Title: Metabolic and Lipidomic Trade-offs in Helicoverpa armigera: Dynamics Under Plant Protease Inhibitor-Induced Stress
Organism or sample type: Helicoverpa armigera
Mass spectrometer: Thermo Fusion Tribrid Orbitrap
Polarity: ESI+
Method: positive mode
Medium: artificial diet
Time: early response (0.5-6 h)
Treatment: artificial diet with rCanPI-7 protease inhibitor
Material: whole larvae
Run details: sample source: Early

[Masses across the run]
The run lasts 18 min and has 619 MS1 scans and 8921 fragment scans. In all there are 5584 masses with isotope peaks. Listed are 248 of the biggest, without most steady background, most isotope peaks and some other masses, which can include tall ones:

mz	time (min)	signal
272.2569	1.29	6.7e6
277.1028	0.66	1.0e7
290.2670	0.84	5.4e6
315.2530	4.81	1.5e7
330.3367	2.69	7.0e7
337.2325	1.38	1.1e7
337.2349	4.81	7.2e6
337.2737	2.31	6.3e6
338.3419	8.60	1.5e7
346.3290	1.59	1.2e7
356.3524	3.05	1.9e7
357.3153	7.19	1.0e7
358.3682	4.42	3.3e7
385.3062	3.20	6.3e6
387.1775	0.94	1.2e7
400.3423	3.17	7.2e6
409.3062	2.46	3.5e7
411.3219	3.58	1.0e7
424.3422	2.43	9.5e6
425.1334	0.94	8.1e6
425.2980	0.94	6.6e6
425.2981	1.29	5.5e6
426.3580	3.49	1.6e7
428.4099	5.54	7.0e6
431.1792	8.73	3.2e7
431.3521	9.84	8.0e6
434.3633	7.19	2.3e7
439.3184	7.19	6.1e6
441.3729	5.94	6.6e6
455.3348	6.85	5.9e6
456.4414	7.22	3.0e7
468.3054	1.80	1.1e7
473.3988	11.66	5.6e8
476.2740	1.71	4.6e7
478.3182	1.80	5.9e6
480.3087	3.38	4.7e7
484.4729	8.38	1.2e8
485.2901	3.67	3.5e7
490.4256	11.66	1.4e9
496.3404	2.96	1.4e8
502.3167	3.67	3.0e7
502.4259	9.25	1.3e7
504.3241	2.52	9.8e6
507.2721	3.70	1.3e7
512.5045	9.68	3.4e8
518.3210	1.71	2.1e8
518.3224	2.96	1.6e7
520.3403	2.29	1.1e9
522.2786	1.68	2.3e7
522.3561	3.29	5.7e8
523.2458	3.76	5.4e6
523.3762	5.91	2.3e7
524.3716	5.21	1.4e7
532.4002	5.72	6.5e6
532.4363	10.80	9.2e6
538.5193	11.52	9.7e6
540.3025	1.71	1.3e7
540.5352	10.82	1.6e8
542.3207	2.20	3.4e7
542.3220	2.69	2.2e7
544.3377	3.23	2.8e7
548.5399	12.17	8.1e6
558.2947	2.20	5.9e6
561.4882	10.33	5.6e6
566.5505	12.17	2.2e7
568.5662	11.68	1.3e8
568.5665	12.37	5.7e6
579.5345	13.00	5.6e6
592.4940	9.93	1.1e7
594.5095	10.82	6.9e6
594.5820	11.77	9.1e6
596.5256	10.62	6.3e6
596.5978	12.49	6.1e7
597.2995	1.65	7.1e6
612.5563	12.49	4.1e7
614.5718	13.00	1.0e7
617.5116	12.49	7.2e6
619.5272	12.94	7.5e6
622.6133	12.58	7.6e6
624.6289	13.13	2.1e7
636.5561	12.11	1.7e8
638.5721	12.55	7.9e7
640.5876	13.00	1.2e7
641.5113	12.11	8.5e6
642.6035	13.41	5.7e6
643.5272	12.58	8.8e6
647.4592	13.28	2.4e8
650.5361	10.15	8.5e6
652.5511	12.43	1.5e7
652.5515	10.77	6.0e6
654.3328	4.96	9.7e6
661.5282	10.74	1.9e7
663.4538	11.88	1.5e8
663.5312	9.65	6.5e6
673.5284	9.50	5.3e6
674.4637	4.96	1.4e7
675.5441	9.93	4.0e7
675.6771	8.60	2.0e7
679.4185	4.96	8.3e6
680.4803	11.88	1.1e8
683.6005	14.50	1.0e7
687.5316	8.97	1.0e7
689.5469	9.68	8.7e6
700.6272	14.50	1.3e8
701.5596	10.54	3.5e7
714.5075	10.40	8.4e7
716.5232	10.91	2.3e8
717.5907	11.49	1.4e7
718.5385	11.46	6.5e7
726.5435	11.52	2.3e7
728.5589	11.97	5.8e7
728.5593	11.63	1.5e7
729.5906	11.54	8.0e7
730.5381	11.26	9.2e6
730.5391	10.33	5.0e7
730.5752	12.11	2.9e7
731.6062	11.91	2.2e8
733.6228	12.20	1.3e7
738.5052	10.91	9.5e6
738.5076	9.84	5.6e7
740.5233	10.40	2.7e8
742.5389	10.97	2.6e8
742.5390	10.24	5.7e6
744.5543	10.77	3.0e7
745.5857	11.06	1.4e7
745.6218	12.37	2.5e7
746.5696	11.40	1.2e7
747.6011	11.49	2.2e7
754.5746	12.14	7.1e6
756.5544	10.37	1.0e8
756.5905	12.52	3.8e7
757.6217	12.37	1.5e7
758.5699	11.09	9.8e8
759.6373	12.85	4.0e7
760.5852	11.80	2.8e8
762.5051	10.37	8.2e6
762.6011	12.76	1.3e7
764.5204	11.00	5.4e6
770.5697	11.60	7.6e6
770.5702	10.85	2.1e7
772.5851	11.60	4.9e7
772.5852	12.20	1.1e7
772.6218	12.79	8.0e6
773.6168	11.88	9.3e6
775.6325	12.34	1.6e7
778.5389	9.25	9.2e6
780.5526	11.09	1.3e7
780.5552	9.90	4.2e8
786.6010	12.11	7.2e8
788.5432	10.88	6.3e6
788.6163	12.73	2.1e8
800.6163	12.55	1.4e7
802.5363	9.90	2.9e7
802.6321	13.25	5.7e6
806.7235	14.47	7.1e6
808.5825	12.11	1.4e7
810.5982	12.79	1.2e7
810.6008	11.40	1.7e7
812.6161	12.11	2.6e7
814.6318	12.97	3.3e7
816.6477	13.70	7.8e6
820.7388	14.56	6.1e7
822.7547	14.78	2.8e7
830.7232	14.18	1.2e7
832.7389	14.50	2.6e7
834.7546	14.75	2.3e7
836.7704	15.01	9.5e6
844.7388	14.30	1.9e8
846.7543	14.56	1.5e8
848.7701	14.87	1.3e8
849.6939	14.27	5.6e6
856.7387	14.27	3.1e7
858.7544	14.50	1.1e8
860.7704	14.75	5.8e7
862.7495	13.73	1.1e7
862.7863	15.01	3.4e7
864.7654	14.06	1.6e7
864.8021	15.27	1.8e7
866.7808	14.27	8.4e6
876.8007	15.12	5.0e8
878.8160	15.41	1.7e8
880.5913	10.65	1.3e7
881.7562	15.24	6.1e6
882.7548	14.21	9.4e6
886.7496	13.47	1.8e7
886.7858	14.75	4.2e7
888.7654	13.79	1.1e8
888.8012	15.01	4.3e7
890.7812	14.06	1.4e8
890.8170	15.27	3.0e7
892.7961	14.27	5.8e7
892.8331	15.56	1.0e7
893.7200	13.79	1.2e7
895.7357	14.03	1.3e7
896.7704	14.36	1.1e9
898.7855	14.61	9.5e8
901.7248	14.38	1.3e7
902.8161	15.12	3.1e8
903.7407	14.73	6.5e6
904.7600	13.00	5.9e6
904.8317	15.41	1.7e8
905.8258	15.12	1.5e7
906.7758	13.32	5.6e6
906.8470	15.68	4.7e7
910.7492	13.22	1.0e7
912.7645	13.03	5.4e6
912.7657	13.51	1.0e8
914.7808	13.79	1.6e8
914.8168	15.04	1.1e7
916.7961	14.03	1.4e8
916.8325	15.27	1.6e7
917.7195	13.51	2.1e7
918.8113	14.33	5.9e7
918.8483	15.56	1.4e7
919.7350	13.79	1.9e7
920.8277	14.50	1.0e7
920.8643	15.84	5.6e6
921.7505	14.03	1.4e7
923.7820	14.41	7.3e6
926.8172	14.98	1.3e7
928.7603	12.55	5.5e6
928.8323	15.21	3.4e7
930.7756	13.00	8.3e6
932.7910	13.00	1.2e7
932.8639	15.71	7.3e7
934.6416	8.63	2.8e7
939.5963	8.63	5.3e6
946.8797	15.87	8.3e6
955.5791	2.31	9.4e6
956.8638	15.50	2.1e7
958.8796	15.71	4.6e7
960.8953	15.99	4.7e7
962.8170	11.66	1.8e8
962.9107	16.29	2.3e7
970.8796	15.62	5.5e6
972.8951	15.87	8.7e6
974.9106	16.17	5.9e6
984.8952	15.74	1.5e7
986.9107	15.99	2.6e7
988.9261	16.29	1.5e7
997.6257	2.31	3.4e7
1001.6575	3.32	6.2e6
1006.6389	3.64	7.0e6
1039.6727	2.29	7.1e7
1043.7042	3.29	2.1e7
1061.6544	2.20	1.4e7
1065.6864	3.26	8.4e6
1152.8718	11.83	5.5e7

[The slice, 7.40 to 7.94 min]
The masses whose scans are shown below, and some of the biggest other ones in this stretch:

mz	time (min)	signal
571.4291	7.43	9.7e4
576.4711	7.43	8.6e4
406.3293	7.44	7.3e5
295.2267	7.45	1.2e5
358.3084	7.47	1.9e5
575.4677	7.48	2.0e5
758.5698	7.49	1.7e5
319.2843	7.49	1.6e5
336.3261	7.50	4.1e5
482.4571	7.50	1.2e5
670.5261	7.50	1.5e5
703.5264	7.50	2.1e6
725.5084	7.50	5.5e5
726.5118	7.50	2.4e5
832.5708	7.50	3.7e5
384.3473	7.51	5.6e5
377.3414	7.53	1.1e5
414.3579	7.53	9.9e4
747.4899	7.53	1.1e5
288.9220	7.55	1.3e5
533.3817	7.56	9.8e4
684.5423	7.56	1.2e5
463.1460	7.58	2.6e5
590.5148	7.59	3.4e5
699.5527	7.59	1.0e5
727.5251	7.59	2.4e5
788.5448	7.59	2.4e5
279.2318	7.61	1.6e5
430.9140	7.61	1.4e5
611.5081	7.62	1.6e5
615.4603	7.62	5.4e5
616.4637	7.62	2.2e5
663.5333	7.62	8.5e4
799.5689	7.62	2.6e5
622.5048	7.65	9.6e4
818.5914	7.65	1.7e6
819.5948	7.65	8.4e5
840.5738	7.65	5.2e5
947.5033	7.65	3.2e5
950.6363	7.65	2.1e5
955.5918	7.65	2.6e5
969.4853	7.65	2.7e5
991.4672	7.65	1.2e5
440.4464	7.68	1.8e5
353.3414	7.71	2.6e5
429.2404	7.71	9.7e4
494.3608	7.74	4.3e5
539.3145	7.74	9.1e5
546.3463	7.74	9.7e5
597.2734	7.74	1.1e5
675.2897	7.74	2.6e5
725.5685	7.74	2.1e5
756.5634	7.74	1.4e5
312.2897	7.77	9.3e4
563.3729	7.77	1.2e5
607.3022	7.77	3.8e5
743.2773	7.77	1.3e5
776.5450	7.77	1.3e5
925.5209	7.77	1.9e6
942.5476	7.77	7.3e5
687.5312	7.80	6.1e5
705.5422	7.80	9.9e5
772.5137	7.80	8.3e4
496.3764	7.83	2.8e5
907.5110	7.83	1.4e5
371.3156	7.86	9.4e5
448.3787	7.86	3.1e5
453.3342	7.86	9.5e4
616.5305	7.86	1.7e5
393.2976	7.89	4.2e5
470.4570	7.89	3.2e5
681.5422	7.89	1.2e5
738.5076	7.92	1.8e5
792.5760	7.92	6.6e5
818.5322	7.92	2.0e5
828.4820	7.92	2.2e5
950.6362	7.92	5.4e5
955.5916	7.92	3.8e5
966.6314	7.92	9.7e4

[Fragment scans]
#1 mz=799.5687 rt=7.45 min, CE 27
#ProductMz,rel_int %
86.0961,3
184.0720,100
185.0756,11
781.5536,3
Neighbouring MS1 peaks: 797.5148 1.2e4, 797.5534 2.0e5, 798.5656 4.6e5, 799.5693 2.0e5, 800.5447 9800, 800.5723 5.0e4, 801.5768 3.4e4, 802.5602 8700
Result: Likely the lipid PC 36:4;O (C44H80NO9P, [M+H]+). The selected precursor is its M+1 isotope peak. (p = 0.75)

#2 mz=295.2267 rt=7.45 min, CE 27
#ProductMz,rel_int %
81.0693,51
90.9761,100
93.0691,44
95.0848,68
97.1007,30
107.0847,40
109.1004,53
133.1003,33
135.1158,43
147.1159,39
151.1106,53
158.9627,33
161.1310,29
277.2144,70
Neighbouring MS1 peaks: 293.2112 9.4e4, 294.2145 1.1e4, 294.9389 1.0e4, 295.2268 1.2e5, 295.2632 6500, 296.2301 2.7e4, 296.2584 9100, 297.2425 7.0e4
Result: The ion is C18H31O3+. (p = 1.00).
Peak assignments: m/z 81.0693 C6H9+; m/z 93.0691 C7H9+; m/z 95.0848 C7H11+; m/z 97.1007 C7H13+; m/z 107.0847 C8H11+; m/z 109.1004 C8H13+; m/z 133.1003 C10H13+; m/z 135.1158 C10H15+; m/z 147.1159 C11H15+; m/z 151.1106 C10H15O+; m/z 161.1310 C12H17+; m/z 277.2144 C18H29O2+ (H2O lost)

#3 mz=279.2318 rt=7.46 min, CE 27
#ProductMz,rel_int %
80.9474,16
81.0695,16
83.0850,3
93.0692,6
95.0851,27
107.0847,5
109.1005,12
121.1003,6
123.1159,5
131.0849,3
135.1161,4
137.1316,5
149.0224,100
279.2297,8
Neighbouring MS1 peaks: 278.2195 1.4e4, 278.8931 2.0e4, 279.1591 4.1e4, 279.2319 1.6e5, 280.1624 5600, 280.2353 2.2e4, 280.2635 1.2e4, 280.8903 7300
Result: The ion is C18H31O2+. Much of the strong signal is not assigned to this ion.

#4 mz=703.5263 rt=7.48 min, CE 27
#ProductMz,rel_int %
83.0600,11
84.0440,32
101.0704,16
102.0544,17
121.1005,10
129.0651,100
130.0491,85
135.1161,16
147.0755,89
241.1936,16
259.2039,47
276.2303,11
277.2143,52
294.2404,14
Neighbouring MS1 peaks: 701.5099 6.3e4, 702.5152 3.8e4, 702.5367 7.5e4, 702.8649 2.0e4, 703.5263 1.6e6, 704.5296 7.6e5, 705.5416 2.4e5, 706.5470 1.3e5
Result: Likely formula C41H70N2O7 ([M+H]+, ion C41H71N2O7+). This ion alone may not settle the call. (p = 0.72).
Peak assignments: m/z 83.0600 C4H7N2+; m/z 84.0440 C4H6NO+; m/z 101.0704 C4H9N2O+; m/z 102.0544 C4H8NO2+; m/z 121.1005 C9H13+; m/z 129.0651 C5H9N2O2+; m/z 130.0491 C5H8NO3+; m/z 135.1161 C10H15+; m/z 147.0755 C5H11N2O3+; m/z 241.1936 C18H25+; m/z 259.2039 C18H27O+; m/z 276.2303 C18H30NO+; m/z 277.2143 C18H29O2+; m/z 294.2404 C18H32NO2+

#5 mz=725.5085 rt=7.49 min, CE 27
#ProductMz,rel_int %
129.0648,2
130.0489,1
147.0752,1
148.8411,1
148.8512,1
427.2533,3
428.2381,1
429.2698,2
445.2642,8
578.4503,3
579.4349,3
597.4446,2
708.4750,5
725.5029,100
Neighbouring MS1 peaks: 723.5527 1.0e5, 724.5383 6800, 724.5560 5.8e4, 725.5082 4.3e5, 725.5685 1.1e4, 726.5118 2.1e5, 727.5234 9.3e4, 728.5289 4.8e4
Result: Appears at about the same time as scan 4, and the two masses fit one molecule, C41H70N2O7, as [M+H]+ there and [M+Na]+ here. That would make the ion C41H70N2NaO7+.
Peak assignments: m/z 129.0648 C5H9N2O2+; m/z 130.0489 C5H8NO3+; m/z 147.0752 C5H11N2O3+; m/z 427.2533 C23H36N2NaO4+; m/z 428.2381 C23H35NNaO5+; m/z 429.2698 C23H38N2NaO4+; m/z 445.2642 C23H38N2NaO5+; m/z 578.4503 C36H61NNaO3+; m/z 708.4750 C41H67NNaO7+ (NH3 lost); m/z 725.5029 C41H70N2NaO7+ precursor

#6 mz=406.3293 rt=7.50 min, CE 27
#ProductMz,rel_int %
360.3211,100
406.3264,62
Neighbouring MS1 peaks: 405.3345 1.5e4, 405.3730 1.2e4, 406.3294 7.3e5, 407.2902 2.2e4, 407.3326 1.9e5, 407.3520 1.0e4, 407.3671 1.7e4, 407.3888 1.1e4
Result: The ion is C23H45NNaO3+. A better scan would help confirm this. (p = 0.90).
Peak assignments: m/z 360.3211 C22H43NNaO+ (CH2O2 lost); m/z 406.3264 C23H45NNaO3+ precursor
Structure candidates for C23H45NO3 [M+Na]+, most likely first: 0.09 Serinolamide A, CCCCCCCCCCCCCC=CCCC(=O)N(C)C(CO)COC; 0.03 11-(dodecanoylamino)undecanoic acid, CCCCCCCCCCCC(=O)NCCCCCCCCCCC(=O)O; 0.88 not listed

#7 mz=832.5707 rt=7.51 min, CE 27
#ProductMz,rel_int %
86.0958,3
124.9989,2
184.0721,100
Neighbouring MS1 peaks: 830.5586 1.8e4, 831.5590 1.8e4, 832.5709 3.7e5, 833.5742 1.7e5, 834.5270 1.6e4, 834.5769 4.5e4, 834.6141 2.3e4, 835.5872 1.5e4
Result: Best ion formula, uncertain: C44H83NO11P+. (p = 0.72). Likely class: Glycerophospholipids.
Peak assignments: m/z 184.0721 C5H15NO4P+

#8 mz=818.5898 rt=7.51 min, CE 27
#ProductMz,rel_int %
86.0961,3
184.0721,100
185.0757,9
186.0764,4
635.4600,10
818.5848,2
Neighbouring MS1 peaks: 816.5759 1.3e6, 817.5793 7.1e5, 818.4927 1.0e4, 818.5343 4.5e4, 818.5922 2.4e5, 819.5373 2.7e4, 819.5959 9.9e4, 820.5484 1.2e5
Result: Likely the lipid PC 36:2;O2 (C44H84NO10P, [M+H]+). (p = 0.81).
Peak assignments: m/z 184.0721 C5H15NO4P+; m/z 635.4600 C34H68O8P+; m/z 818.5848 C44H85NO10P+ precursor

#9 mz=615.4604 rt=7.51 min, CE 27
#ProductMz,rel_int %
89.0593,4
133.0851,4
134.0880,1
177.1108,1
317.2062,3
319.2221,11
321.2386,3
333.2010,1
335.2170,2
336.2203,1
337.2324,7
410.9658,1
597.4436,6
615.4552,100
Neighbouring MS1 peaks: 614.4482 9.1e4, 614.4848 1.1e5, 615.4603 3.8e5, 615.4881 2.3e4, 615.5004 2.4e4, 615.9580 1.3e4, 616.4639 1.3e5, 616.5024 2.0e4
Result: Best ion formula, uncertain: C36H64NaO6+. (p = 0.53).
Peak assignments: m/z 317.2062 C18H30NaO3+; m/z 319.2221 C18H32NaO3+; m/z 321.2386 C18H34NaO3+; m/z 333.2010 C18H30NaO4+; m/z 335.2170 C18H32NaO4+; m/z 337.2324 C18H34NaO4+; m/z 615.4552 C36H64NaO6+ precursor

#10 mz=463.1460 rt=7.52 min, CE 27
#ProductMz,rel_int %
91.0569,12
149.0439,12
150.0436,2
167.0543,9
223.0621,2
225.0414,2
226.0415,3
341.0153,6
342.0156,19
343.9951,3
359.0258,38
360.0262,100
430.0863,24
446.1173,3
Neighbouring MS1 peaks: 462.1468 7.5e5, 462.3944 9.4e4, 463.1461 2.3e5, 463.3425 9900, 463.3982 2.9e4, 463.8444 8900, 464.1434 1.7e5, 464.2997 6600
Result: Likely siloxane background ion. A better scan would help confirm this. (p = 0.93)

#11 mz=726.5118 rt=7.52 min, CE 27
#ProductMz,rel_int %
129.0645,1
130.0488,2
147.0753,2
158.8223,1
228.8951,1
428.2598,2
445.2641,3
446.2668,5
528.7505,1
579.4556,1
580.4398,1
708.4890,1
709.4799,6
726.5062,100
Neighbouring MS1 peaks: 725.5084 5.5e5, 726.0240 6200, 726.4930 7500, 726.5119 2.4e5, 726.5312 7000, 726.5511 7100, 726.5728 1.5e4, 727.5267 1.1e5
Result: Best ion formula, uncertain: C41H70N2NaO7+. The selected precursor is its M+1 isotope peak.

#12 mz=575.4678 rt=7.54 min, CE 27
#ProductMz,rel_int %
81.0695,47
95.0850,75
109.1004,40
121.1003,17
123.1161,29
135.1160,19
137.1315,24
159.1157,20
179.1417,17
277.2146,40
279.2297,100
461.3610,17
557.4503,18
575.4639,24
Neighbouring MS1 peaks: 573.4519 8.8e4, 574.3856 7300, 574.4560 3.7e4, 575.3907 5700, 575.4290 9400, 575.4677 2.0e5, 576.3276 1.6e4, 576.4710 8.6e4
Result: Best ion formula, uncertain: C36H63O5+. (p = 0.69).
Peak assignments: m/z 81.0695 C6H9+; m/z 95.0850 C7H11+; m/z 109.1004 C8H13+; m/z 121.1003 C9H13+; m/z 123.1161 C9H15+; m/z 135.1160 C10H15+; m/z 137.1315 C10H17+; m/z 159.1157 C12H15+; m/z 179.1417 C12H19O+; m/z 277.2146 C18H29O2+; m/z 279.2297 C18H31O2+; m/z 461.3610 C29H49O4+; m/z 575.4639 C36H63O5+ precursor

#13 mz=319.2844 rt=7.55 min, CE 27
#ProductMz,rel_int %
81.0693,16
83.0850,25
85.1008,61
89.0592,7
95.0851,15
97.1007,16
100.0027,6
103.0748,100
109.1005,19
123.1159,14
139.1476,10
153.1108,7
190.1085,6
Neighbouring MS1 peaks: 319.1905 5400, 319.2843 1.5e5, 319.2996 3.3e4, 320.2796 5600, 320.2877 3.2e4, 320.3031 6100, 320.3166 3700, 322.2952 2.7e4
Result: Likely formula C18H38O4 ([M+H]+, ion C18H39O4+). (p = 0.92). Likely class: Organooxygen compounds.
Peak assignments: m/z 81.0693 C6H9+; m/z 83.0850 C6H11+; m/z 85.1008 C6H13+; m/z 95.0851 C7H11+; m/z 97.1007 C7H13+; m/z 103.0748 C5H11O2+; m/z 109.1005 C8H13+; m/z 123.1159 C9H15+; m/z 139.1476 C10H19+
Structure candidates for C18H38O4 [M+H]+, most likely first: 0.11 1-[2-[2-(2-methoxyethoxy)ethoxy]ethoxy]undecane, CCCCCCCCCCCOCCOCCOCCOC; 0.89 not listed

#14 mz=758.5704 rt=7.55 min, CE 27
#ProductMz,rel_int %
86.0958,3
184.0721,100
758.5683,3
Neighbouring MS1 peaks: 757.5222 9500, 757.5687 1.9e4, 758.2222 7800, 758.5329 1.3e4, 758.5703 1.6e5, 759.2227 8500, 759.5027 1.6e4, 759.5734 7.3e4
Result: Level 3: PC 34:2 | C42H80NO8P | [M+H]+.
Peak assignments: m/z 184.0721 C5H15NO4P+; m/z 758.5683 C42H81NO8P+ precursor

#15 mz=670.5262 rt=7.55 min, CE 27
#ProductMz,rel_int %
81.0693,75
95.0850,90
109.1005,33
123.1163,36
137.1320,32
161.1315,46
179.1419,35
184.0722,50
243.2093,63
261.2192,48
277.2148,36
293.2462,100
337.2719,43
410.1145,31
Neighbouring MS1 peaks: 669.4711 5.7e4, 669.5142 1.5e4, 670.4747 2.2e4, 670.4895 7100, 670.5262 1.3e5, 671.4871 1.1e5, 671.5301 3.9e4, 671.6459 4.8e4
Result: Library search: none. Candidate ion formulas, none certain: C38H72NO8+, score 0.62. If right, neutral C38H71NO8, [M+H]+. Under C38H72NO8+: assigned product ions: 337.2719 C21H37O3+, 293.2462 C19H33O2+, 277.2148 C18H29O2+, 261.2192 C18H29O+, 243.2093 C18H27+, 179.1419 C12H19O+, 161.1315 C12H17+, 137.1320 C10H17+, 123.1163 C9H15+, 109.1005 C8H13+, 95.0850 C7H11+, 81.0693 C6H9+.

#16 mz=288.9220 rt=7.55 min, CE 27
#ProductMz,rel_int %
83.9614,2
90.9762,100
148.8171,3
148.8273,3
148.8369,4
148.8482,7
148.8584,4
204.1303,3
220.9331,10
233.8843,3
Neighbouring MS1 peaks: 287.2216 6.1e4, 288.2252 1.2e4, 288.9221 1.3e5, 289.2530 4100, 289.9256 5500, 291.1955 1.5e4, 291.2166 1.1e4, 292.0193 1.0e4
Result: Likely inorganic or metal-containing ion. (p = 0.65)

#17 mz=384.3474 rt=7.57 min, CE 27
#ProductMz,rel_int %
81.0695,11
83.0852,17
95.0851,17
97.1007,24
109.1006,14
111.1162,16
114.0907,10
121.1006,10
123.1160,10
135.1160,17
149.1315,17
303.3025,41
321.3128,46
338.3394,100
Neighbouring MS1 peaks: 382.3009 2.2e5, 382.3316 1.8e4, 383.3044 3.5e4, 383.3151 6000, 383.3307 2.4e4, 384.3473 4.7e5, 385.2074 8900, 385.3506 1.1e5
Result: Likely formula C23H45NO3 ([M+H]+, ion C23H46NO3+). (p = 0.98).
Peak assignments: m/z 81.0695 C6H9+; m/z 83.0852 C6H11+; m/z 95.0851 C7H11+; m/z 97.1007 C7H13+; m/z 109.1006 C8H13+; m/z 111.1162 C8H15+; m/z 114.0907 C6H12NO+; m/z 121.1006 C9H13+; m/z 123.1160 C9H15+; m/z 135.1160 C10H15+; m/z 149.1315 C11H17+; m/z 303.3025 C22H39+; m/z 321.3128 C22H41O+ (CH5NO2 lost); m/z 338.3394 C22H44NO+ (CH2O2 lost)
Structure candidates for C23H45NO3 [M+H]+, most likely first: 0.14 23-amino-23-oxotricosanoic acid, NC(=O)CCCCCCCCCCCCCCCCCCCCCC(=O)O; 0.86 not listed

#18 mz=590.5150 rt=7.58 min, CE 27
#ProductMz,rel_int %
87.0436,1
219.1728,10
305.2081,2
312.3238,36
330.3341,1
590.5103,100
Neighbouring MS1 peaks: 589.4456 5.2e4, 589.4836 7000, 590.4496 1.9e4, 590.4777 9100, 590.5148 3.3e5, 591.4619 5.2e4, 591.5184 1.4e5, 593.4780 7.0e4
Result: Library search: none. Candidate ion formulas, none certain: C37H68NO4+, score 0.90. Under C37H68NO4+: fragment formulas: 312.3238 C20H42NO+, 219.1728 C15H23O+.

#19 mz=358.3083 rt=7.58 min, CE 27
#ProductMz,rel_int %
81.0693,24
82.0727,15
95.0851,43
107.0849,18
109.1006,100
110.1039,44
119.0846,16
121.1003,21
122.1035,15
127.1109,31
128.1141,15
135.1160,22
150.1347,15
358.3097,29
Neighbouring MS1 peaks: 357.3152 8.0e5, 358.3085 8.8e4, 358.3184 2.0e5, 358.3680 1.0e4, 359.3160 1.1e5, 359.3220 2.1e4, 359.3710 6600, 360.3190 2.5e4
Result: Likely the lipid FA 22:2 amide (C22H41NO, [M+Na]+). This ion alone may not settle the call. (p = 0.89) The spectrum may be mixed.
Peak assignments: m/z 81.0693 C6H9+; m/z 95.0851 C7H11+; m/z 107.0849 C8H11+; m/z 109.1006 C8H13+; m/z 119.0846 C9H11+; m/z 121.1003 C9H13+; m/z 127.1109 C8H15O+; m/z 135.1160 C10H15+; m/z 358.3097 C22H41NNaO+ precursor

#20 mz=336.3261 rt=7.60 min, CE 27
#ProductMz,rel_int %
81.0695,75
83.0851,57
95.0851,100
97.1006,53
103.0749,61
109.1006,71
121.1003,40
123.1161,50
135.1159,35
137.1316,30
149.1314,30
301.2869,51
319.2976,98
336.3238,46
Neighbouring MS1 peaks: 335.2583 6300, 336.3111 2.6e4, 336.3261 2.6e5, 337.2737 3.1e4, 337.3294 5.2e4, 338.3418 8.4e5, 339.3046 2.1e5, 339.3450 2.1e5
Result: Appears at about the same time as scan 19, and together they fit one molecule, C22H41NO, as [M+Na]+ there and [M+H]+ here. The ion is then C22H42NO+.
Peak assignments: m/z 81.0695 C6H9+; m/z 83.0851 C6H11+; m/z 95.0851 C7H11+; m/z 97.1006 C7H13+; m/z 109.1006 C8H13+; m/z 121.1003 C9H13+; m/z 123.1161 C9H15+; m/z 135.1159 C10H15+; m/z 137.1316 C10H17+; m/z 149.1314 C11H17+; m/z 301.2869 C22H37+ (H2O + NH3 lost); m/z 319.2976 C22H39O+ (NH3 lost); m/z 336.3238 C22H42NO+ precursor

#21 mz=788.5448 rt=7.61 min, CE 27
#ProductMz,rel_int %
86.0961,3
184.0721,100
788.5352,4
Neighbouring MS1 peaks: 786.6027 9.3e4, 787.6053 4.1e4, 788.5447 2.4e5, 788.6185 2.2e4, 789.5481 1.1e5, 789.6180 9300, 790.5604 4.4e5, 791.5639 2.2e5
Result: Likely the lipid PS 36:2 (C42H78NO10P, [M+H]+). (p = 0.84).
Peak assignments: m/z 184.0721 C5H15NO4P+; m/z 788.5352 C42H79NO10P+ precursor

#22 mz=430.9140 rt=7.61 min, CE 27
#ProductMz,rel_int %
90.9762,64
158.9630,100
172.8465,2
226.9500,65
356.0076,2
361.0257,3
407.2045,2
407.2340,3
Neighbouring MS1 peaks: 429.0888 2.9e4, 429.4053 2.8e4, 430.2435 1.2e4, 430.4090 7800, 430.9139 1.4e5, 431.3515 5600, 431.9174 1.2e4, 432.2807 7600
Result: Likely salt cluster ion. (p = 0.84)

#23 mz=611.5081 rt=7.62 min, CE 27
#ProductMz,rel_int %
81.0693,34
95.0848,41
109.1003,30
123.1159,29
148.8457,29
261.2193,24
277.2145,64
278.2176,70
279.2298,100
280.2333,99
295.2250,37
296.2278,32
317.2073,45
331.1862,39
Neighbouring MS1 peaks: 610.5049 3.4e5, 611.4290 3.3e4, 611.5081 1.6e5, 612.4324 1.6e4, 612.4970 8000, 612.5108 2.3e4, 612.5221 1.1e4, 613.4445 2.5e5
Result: Likely formula C36H64O6 ([M+NH4]+, ion C36H68NO6+). The selected precursor is its M+1 isotope peak. (p = 0.70)

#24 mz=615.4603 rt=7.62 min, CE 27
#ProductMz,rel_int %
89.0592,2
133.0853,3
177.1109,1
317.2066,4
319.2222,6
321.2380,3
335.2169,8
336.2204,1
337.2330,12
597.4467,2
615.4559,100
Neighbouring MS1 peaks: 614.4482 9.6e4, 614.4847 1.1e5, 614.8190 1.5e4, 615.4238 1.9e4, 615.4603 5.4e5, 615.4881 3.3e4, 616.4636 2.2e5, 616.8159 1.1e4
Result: Best ion formula, uncertain: C36H64NaO6+. (p = 0.53).
Peak assignments: m/z 317.2066 C18H30NaO3+; m/z 319.2222 C18H32NaO3+; m/z 321.2380 C18H34NaO3+; m/z 335.2169 C18H32NaO4+; m/z 337.2330 C18H34NaO4+; m/z 597.4467 C36H62NaO5+ (H2O lost); m/z 615.4559 C36H64NaO6+ precursor

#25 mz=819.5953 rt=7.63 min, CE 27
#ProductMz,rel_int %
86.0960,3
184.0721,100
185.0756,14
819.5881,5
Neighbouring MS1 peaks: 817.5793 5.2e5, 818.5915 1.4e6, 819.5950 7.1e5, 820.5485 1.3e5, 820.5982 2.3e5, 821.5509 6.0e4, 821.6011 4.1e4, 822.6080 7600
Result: Likely the lipid PC 36:2;O2 (C44H84NO10P, [M+H]+). The selected precursor is its M+1 isotope peak. (p = 0.76)

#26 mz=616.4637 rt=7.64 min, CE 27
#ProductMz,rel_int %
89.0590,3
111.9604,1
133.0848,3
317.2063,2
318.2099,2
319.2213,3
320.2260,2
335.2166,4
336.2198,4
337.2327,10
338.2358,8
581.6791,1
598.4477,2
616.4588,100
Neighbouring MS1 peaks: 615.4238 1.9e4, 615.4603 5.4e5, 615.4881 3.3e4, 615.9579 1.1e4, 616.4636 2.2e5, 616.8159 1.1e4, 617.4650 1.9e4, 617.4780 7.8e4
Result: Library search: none. No confident formula. Fragments with one fitting formula: 133.0848 C6H13O3+, 89.0590 C4H9O2+.

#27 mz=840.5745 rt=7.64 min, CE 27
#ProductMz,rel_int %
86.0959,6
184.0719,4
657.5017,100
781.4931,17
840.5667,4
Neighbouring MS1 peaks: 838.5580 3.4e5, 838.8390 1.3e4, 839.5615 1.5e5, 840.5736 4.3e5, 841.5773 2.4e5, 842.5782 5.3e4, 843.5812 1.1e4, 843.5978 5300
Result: Appears at about the same time as scan 8, and the two masses fit one molecule, C44H84NO10P, as [M+H]+ there and [M+Na]+ here. Likely the lipid PC 36:2;O2 (C44H84NO10P, [M+Na]+). This ion alone may not settle the call. (p = 0.71).
Peak assignments: m/z 86.0959 C5H12N+; m/z 781.4931 C41H75NaO10P+ (C3H9N lost); m/z 840.5667 C44H84NNaO10P+ precursor

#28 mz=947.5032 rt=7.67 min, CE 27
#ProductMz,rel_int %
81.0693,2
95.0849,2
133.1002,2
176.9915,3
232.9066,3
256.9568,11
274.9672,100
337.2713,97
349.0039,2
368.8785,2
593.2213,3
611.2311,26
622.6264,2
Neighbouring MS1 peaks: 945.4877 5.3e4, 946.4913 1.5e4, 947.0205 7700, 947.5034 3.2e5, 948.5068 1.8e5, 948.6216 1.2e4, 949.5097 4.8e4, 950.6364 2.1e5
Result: [M+Na]+ of C45H82O15P2; a weak lead is CCCCCC=CCC=CCCCCCCCC(=O)OCC(O)COP(=O)(O)OCC(O)COP(=O)(O)OCC(O)COC(=O)CCCCCCCC=CCC=CCCCCC or something close to it. (p = 0.65).
Peak assignments: m/z 256.9568 C3H8NaO8P2+; m/z 274.9672 C3H10NaO9P2+; m/z 337.2713 C21H37O3+; m/z 611.2311 C24H46NaO12P2+

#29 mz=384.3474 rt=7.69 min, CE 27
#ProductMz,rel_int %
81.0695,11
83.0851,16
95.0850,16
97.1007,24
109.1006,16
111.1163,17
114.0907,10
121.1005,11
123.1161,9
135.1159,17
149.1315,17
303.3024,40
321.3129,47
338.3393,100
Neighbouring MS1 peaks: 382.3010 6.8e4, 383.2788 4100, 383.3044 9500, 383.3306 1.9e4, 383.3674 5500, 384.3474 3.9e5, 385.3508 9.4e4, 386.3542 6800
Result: Likely formula C23H45NO3 ([M+H]+, ion C23H46NO3+). (p = 0.98).
Peak assignments: m/z 81.0695 C6H9+; m/z 83.0851 C6H11+; m/z 95.0850 C7H11+; m/z 97.1007 C7H13+; m/z 109.1006 C8H13+; m/z 111.1163 C8H15+; m/z 114.0907 C6H12NO+; m/z 121.1005 C9H13+; m/z 123.1161 C9H15+; m/z 135.1159 C10H15+; m/z 149.1315 C11H17+; m/z 303.3024 C22H39+; m/z 321.3129 C22H41O+ (CH5NO2 lost); m/z 338.3393 C22H44NO+ (CH2O2 lost)
Structure candidates for C23H45NO3 [M+H]+, most likely first: 0.14 23-amino-23-oxotricosanoic acid, NC(=O)CCCCCCCCCCCCCCCCCCCCCC(=O)O; 0.86 not listed

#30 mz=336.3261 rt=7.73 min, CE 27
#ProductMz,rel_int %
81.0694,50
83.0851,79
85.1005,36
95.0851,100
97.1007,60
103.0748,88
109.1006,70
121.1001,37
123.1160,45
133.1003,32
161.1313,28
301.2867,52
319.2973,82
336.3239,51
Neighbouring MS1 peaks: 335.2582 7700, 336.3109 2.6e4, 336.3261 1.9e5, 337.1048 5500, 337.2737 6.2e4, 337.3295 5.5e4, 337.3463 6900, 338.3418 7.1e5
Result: Comes out with scan 19, and the two masses fit one molecule, C22H41NO, as [M+Na]+ there and [M+H]+ here. So this ion is probably C22H42NO+.
Peak assignments: m/z 81.0694 C6H9+; m/z 83.0851 C6H11+; m/z 85.1005 C6H13+; m/z 95.0851 C7H11+; m/z 97.1007 C7H13+; m/z 109.1006 C8H13+; m/z 121.1001 C9H13+; m/z 123.1160 C9H15+; m/z 133.1003 C10H13+; m/z 161.1313 C12H17+; m/z 301.2867 C22H37+ (H2O + NH3 lost); m/z 319.2973 C22H39O+ (NH3 lost); m/z 336.3239 C22H42NO+ precursor

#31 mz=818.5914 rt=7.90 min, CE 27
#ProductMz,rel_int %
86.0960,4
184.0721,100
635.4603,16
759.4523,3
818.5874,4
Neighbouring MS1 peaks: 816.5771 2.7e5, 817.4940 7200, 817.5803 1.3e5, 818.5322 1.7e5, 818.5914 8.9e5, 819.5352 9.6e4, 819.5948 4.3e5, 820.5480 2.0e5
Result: Lipid PC 36:2;O2 (C44H84NO10P, [M+H]+); chains and positions are not fixed. (p = 0.90).
Peak assignments: m/z 184.0721 C5H15NO4P+; m/z 635.4603 C34H68O8P+; m/z 818.5874 C44H85NO10P+ precursor

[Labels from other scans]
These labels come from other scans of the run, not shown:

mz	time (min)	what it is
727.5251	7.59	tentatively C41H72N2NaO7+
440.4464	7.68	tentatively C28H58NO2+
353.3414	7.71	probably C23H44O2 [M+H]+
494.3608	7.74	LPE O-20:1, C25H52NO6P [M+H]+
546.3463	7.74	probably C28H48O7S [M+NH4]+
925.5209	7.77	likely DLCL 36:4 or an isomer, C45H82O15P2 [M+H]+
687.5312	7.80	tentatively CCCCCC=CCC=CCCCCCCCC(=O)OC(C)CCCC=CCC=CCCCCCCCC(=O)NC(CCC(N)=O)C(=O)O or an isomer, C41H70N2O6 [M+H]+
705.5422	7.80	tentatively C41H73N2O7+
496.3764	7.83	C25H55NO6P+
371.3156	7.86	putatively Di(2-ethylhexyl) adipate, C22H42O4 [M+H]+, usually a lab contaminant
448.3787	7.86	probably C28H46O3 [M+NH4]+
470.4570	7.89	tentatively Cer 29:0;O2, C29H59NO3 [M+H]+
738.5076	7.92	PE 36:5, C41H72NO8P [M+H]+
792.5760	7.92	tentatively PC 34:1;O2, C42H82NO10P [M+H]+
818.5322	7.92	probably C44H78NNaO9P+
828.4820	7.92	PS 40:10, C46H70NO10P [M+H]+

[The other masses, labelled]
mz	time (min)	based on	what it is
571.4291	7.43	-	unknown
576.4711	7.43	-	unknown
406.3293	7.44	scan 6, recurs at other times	probably C23H45NNaO3+ (perhaps background, or a peak's tail)
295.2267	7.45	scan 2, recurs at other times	C18H31O3+ (perhaps background, or a peak's tail)
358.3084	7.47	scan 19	likely FA 22:2 amide, C22H41NO [M+Na]+ (the spectrum may be mixed), usually a lab contaminant
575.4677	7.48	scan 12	tentatively C36H63O5+
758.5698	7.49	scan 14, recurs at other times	PC 34:2, C42H80NO8P [M+H]+ (perhaps background, or a peak's tail)
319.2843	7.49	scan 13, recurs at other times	probably C18H38O4 [M+H]+ (perhaps background, or a peak's tail)
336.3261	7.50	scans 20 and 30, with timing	probably [M+H]+ of the molecule that gives 358.3084 (likely FA 22:2 amide), usually a lab contaminant
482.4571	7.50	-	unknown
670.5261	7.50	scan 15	unknown
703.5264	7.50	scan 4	probably C41H70N2O7 [M+H]+
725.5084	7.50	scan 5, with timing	probably [M+Na]+ of the molecule that gives 703.5264 (C41H70N2O7)
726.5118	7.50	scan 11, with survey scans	probably an isotope peak of 725.5084
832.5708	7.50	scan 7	tentatively C44H83NO11P+
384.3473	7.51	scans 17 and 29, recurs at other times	probably C23H45NO3 [M+H]+ (perhaps background, or a peak's tail)
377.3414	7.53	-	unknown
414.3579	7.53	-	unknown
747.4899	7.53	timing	probably [M+2Na-H]+ of the molecule that gives 703.5264 (C41H70N2O7)
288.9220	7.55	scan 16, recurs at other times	probably an inorganic or metal-containing ion (perhaps background, or a peak's tail)
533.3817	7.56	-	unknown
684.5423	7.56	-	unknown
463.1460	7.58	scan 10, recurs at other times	probably a siloxane background ion (perhaps background, or a peak's tail)
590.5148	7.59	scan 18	unknown
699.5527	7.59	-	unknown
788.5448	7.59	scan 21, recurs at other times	likely PS 36:2, C42H78NO10P [M+H]+ (perhaps background, or a peak's tail)
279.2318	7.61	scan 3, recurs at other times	probably C18H31O2+ (the spectrum may be mixed) (perhaps background, or a peak's tail)
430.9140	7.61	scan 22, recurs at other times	probably a salt cluster ion (perhaps background, or a peak's tail)
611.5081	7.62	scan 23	perhaps an isotope peak of C36H68NO6+
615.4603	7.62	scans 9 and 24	tentatively C36H64NaO6+
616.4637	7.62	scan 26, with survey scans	probably an isotope peak of 615.4603
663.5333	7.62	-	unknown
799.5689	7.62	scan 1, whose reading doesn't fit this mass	unknown
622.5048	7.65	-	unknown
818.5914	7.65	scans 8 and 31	likely PC 36:2;O2, C44H84NO10P [M+H]+
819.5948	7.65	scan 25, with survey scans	probably an isotope peak of 818.5914
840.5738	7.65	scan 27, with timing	probably [M+Na]+ of the molecule that gives 818.5914 (likely PC 36:2;O2)
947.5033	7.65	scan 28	tentatively CCCCCC=CCC=CCCCCCCCC(=O)OCC(O)COP(=O)(O)OCC(O)COP(=O)(O)OCC(O)COC(=O)CCCCCCCC=CCC=CCCCCC or an isomer, C45H82O15P2 [M+Na]+
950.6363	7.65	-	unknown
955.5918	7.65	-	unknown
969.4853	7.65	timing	probably [M+2Na-H]+ of the molecule that gives 947.5033 (C45H82O15P2)
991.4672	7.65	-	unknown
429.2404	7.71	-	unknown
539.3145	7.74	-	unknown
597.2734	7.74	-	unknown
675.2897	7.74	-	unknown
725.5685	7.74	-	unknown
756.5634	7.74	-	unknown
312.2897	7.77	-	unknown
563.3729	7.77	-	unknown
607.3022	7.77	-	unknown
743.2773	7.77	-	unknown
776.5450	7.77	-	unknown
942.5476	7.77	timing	probably [M+NH4]+ of the molecule that gives 925.5209 (likely DLCL 36:4 or an isomer)
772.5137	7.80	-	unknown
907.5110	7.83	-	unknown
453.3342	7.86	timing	probably [M+Na]+ of the molecule that gives 448.3787 (C28H46O3)
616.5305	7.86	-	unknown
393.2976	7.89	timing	probably [M+Na]+ of the molecule that gives 371.3156 (putatively Di(2-ethylhexyl) adipate), usually a lab contaminant
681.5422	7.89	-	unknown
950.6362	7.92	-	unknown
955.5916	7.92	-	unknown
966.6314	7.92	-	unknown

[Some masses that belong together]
- At 7.47 min, 2 masses probably come from one molecule, likely FA 22:2 amide (C22H41NO), usually a lab contaminant: 358.3084 [M+Na]+ and 336.3261 [M+H]+.
- At 7.50 min, 3 masses probably come from one molecule, C41H70N2O7: 703.5264 [M+H]+, 725.5084 [M+Na]+ and 747.4899 [M+2Na-H]+.
- At 7.65 min, 2 masses probably come from one molecule, likely PC 36:2;O2 (C44H84NO10P): 818.5914 [M+H]+ and 840.5738 [M+Na]+.
- At 7.65 min, 2 masses probably come from one molecule, tentatively CCCCCC=CCC=CCCCCCCCC(=O)OCC(O)COP(=O)(O)OCC(O)COP(=O)(O)OCC(O)COC(=O)CCCCCCCC=CCC=CCCCCC or an isomer (C45H82O15P2): 947.5033 [M+Na]+ and 969.4853 [M+2Na-H]+.
- At 7.77 min, 2 masses probably come from one molecule, likely DLCL 36:4 or an isomer (C45H82O15P2): 925.5209 [M+H]+ and 942.5476 [M+NH4]+.
- At 7.86 min, 2 masses probably come from one molecule, putatively Di(2-ethylhexyl) adipate (C22H42O4), usually a lab contaminant: 371.3156 [M+H]+ and 393.2976 [M+Na]+.
- At 7.86 min, 2 masses probably come from one molecule, C28H46O3: 448.3787 [M+NH4]+ and 453.3342 [M+Na]+.